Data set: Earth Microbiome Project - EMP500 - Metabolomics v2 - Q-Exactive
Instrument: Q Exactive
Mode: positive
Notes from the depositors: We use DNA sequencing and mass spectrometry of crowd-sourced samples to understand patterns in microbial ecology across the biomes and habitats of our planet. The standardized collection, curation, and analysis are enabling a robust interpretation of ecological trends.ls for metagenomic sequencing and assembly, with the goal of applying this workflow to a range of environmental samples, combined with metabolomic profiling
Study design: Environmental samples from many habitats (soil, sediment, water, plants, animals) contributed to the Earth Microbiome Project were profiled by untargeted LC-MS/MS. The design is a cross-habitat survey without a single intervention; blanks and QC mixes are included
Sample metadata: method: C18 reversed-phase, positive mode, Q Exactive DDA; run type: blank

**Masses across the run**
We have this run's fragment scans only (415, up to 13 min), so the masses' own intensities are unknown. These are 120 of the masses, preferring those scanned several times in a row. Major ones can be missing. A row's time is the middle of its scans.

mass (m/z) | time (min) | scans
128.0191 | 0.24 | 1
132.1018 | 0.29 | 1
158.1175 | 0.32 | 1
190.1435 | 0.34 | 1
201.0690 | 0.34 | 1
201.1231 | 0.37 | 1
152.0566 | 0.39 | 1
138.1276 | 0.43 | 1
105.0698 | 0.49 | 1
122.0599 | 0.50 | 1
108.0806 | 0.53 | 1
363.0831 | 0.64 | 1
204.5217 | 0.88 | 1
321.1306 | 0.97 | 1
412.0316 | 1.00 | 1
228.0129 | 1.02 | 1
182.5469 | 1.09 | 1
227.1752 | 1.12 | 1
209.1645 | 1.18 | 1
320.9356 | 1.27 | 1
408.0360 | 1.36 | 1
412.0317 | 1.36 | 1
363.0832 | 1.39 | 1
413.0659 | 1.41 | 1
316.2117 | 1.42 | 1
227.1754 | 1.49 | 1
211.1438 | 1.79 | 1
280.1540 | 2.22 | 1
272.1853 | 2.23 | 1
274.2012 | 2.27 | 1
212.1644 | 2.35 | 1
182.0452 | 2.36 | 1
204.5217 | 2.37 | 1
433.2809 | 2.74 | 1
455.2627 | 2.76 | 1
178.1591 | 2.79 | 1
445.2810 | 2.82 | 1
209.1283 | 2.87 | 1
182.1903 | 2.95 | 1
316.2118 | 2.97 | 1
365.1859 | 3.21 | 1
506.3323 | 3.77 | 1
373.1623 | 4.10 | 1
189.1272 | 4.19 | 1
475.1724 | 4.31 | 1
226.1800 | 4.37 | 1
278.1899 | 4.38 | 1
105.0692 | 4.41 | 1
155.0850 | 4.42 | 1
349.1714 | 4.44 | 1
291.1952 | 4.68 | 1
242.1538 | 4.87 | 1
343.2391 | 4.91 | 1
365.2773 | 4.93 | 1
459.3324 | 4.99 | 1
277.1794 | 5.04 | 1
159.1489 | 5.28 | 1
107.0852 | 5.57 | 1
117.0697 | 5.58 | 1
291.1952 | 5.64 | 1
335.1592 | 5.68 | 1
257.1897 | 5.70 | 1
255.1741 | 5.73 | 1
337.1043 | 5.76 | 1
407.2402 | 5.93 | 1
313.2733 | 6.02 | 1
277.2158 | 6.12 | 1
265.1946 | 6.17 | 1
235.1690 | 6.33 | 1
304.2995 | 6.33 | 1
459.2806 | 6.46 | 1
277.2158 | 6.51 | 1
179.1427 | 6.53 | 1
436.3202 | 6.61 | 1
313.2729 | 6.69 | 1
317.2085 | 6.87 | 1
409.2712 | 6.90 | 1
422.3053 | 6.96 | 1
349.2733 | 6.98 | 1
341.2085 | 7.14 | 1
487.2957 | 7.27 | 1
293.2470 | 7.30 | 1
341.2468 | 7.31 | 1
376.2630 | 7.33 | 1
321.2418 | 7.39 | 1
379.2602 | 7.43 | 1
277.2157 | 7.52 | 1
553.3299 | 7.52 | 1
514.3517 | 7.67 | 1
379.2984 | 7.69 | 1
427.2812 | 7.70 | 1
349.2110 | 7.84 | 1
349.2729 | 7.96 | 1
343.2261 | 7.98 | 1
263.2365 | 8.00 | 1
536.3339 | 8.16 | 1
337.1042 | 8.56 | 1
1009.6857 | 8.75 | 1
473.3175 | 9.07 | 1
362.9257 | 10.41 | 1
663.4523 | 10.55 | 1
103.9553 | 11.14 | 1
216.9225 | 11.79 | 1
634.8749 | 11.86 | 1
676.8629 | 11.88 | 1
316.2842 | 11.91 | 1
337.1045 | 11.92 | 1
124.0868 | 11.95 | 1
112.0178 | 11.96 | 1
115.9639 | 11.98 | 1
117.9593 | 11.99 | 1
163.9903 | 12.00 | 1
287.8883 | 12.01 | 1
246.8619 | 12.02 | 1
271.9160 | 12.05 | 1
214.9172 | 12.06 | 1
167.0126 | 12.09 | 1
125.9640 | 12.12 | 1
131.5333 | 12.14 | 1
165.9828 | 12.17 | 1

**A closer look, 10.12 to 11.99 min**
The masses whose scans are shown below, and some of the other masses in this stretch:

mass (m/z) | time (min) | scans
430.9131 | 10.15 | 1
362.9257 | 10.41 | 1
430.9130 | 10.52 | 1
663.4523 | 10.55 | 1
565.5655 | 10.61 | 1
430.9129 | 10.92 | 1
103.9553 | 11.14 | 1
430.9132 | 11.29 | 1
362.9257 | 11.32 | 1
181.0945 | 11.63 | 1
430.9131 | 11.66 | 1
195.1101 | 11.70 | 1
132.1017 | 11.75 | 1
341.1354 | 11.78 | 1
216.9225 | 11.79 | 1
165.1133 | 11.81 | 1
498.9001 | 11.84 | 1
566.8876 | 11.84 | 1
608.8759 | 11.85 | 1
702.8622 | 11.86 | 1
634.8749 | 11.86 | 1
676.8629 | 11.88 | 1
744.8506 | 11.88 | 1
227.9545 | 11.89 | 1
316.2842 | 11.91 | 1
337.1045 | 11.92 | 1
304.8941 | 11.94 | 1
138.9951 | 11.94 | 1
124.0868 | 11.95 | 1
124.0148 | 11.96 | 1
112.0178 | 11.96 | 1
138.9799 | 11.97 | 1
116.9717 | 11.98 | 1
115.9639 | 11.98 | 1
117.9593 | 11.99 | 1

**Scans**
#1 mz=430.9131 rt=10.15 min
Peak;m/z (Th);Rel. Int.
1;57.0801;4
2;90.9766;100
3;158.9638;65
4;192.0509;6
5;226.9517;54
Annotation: Likely salt cluster ion. (p = 0.84)

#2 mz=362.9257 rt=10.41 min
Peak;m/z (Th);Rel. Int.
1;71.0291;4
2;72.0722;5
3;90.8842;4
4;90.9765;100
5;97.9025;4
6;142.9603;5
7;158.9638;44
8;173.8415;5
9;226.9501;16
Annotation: Likely salt cluster ion. (p = 0.94)

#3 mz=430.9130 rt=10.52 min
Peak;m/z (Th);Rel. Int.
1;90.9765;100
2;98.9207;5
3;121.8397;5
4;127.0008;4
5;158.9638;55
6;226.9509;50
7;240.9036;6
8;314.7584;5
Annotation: Likely salt cluster ion. (p = 0.84)

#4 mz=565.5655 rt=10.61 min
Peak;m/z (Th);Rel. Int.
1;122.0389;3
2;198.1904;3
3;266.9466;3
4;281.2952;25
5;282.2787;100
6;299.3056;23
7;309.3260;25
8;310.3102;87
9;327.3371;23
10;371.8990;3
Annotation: Likely N-[2-(hexadecanoylamino)ethyl]octadecanamide, CCCCCCCCCCCCCCCCCC(=O)NCCNC(=O)CCCCCCCCCCCCCCC or a close isomer (C36H72N2O2, [M+H]+). (p = 0.73).
Annotated peaks: 281.2952: C18H37N2+; 282.2787: C18H36NO+; 299.3056: C18H39N2O+; 309.3260: C20H41N2+; 310.3102: C20H40NO+; 327.3371: C20H43N2O+

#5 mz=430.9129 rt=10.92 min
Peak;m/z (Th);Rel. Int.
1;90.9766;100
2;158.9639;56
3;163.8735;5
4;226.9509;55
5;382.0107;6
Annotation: Likely salt cluster ion. (p = 0.84)

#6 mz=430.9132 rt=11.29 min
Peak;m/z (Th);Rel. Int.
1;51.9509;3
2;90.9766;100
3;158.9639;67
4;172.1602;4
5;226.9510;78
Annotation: Likely salt cluster ion. (p = 0.80)

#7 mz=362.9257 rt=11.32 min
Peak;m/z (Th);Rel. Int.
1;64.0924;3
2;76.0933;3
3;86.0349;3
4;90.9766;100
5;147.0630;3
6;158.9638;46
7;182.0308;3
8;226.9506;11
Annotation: Likely salt cluster ion. (p = 0.94)

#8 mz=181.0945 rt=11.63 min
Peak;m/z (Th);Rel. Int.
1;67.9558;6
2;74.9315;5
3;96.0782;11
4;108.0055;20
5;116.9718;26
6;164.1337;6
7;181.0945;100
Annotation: Composition C7H14N2NaO2+; not identified further. This scan alone may not settle the call.

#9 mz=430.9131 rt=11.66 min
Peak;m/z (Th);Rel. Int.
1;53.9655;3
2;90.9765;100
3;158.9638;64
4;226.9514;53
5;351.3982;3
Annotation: Likely salt cluster ion. (p = 0.84)

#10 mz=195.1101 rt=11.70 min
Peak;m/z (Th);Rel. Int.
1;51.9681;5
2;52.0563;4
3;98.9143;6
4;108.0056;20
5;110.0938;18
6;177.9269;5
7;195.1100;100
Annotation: Likely formula C8H16N2O2 ([M+Na]+, ion C8H16N2NaO2+). (p = 0.77).
Annotated peaks: 108.0056: C3H3NNaO2+ (C5H13N lost); 110.0938: C5H13NNa+ (C3H3NO2 lost); 195.1100: C8H16N2NaO2+ (precursor)

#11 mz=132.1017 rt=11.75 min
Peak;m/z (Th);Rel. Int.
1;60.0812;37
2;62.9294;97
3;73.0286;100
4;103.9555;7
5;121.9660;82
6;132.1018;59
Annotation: Likely formula C6H14NO2 ([M]+, ion C6H14NO2+).

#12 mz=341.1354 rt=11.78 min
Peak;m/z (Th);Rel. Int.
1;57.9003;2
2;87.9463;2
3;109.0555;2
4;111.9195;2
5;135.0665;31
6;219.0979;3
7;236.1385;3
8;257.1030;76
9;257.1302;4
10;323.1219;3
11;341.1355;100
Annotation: Likely formula C16H16N6O3 ([M+H]+, ion C16H17N6O3+). (p = 0.73).
Ranked candidates for C16H16N6O3 [M+H]+: clathridimine, CN1C(=N)NC(=Nc2nc(Cc3ccc4c(c3)OCO4)cn2C)C1=O (0.13); Cc1noc(CNc2ncc(Cc3ccc4c(c3)OCO4)c(N)n2)n1 (in silico) (0.05); other (0.82)
Annotated peaks: 135.0665: C6H7N4+; 257.1030: C13H13N4O2+ (C3H4N2O lost); 341.1355: C16H17N6O3+ (precursor)

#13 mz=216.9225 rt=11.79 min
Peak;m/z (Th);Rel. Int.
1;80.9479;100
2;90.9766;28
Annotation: Reads as salt cluster ion (C2H2O4ClNa4+). (p = 0.97)

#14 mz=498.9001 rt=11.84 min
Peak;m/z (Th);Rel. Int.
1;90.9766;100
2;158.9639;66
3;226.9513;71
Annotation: Likely salt cluster ion. (p = 0.96)

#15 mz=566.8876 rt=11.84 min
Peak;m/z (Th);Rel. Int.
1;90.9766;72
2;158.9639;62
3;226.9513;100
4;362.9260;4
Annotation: Likely salt cluster ion. (p = 0.80)

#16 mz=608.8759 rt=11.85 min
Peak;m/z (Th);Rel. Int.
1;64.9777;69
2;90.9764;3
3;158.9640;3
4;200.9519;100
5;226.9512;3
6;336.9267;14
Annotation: Likely inorganic or metal-containing ion. (p = 0.80)

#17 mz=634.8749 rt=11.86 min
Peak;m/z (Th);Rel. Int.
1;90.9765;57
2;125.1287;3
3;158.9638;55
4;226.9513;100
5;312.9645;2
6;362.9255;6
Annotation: Likely salt cluster ion. (p = 0.80)

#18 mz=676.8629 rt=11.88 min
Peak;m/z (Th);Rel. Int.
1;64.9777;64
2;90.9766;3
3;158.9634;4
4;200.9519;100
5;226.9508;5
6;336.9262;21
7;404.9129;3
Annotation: Likely inorganic or metal-containing ion. (p = 0.80)

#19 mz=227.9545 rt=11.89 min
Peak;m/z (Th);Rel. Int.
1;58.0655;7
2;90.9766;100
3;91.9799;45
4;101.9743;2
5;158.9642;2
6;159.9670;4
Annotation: Likely inorganic or metal-containing ion. (p = 0.80)

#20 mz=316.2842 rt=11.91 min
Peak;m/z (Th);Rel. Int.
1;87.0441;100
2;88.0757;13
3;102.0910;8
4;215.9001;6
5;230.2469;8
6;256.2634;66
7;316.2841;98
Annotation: Tentatively 2-[dodecyl(2-hydroxyethyl)amino]ethyl acetate, CCCCCCCCCCCCN(CCO)CCOC(C)=O or a related isomer (C18H37NO3, [M+H]+). (p = 0.51).
Ranked candidates for C18H37NO3 [M+H]+: 2-[dodecyl(2-hydroxyethyl)amino]ethyl acetate, CCCCCCCCCCCCN(CCO)CCOC(C)=O (0.36); other (0.64)
Annotated peaks: 87.0441: C4H7O2+; 88.0757: C4H10NO+; 102.0910: C5H12NO+; 230.2469: C14H32NO+ (C4H6O2 lost); 256.2634: C16H34NO+ (C2H4O2 lost); 316.2841: C18H38NO3+ (precursor)

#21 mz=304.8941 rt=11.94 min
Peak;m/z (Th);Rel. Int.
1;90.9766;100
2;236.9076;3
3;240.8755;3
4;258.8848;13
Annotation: Likely inorganic or metal-containing ion. (p = 0.80)

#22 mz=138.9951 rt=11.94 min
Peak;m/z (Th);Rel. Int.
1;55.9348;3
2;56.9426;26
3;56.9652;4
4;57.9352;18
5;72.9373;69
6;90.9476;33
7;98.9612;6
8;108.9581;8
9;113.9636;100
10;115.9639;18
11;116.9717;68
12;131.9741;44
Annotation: Likely inorganic or metal-containing ion. (p = 0.80)

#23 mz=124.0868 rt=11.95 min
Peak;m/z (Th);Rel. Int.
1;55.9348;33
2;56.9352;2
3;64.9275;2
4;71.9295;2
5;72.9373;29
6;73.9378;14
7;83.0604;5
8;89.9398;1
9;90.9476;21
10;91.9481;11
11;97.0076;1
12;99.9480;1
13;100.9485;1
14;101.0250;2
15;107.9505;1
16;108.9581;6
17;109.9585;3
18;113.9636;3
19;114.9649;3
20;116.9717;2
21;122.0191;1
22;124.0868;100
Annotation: Likely inorganic or metal-containing ion. (p = 0.80)

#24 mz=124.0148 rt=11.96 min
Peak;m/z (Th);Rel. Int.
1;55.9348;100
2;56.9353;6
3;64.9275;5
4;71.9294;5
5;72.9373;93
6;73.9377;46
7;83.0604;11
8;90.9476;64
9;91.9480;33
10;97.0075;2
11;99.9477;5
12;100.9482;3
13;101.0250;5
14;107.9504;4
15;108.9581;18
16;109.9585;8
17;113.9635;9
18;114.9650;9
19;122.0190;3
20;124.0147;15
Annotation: Likely inorganic or metal-containing ion. (p = 0.80)

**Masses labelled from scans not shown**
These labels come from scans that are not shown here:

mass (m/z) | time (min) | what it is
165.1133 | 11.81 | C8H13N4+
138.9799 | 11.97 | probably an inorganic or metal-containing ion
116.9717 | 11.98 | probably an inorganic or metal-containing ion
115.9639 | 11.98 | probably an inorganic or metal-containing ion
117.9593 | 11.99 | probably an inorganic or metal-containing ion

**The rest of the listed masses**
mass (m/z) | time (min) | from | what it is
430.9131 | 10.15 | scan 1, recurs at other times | probably a salt cluster ion (perhaps background, or a peak's tail)
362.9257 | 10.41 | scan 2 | probably a salt cluster ion
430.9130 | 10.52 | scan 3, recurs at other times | probably a salt cluster ion (perhaps background, or a peak's tail)
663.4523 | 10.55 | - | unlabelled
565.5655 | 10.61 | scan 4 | likely N-[2-(hexadecanoylamino)ethyl]octadecanamide or an isomer, C36H72N2O2 [M+H]+, usually a lab contaminant
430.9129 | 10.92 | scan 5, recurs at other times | probably a salt cluster ion (perhaps background, or a peak's tail)
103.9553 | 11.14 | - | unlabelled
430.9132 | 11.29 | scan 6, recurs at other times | probably a salt cluster ion (perhaps background, or a peak's tail)
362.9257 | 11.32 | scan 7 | probably a salt cluster ion
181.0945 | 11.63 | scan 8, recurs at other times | probably C7H14N2NaO2+ (perhaps background, or a peak's tail)
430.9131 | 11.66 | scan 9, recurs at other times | probably a salt cluster ion (perhaps background, or a peak's tail)
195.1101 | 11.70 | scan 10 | probably C8H16N2O2 [M+Na]+
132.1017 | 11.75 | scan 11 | probably C6H14NO2 [M]+
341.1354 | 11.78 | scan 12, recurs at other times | probably C16H16N6O3 [M+H]+ (perhaps background, or a peak's tail)
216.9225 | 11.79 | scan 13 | probably a salt cluster ion
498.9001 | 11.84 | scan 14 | probably a salt cluster ion
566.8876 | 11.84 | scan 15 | probably a salt cluster ion
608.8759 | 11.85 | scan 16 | probably an inorganic or metal-containing ion
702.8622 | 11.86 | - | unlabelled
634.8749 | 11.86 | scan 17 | probably a salt cluster ion
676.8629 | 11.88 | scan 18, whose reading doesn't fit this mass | unlabelled
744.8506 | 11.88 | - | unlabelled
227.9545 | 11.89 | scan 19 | probably an inorganic or metal-containing ion
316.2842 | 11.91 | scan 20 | tentatively 2-[dodecyl(2-hydroxyethyl)amino]ethyl acetate or an isomer, C18H37NO3 [M+H]+, usually a lab contaminant
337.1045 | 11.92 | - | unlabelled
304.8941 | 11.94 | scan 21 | probably an inorganic or metal-containing ion
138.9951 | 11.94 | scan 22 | probably an inorganic or metal-containing ion
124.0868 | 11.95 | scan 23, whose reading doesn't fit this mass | unlabelled
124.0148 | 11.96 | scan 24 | probably an inorganic or metal-containing ion
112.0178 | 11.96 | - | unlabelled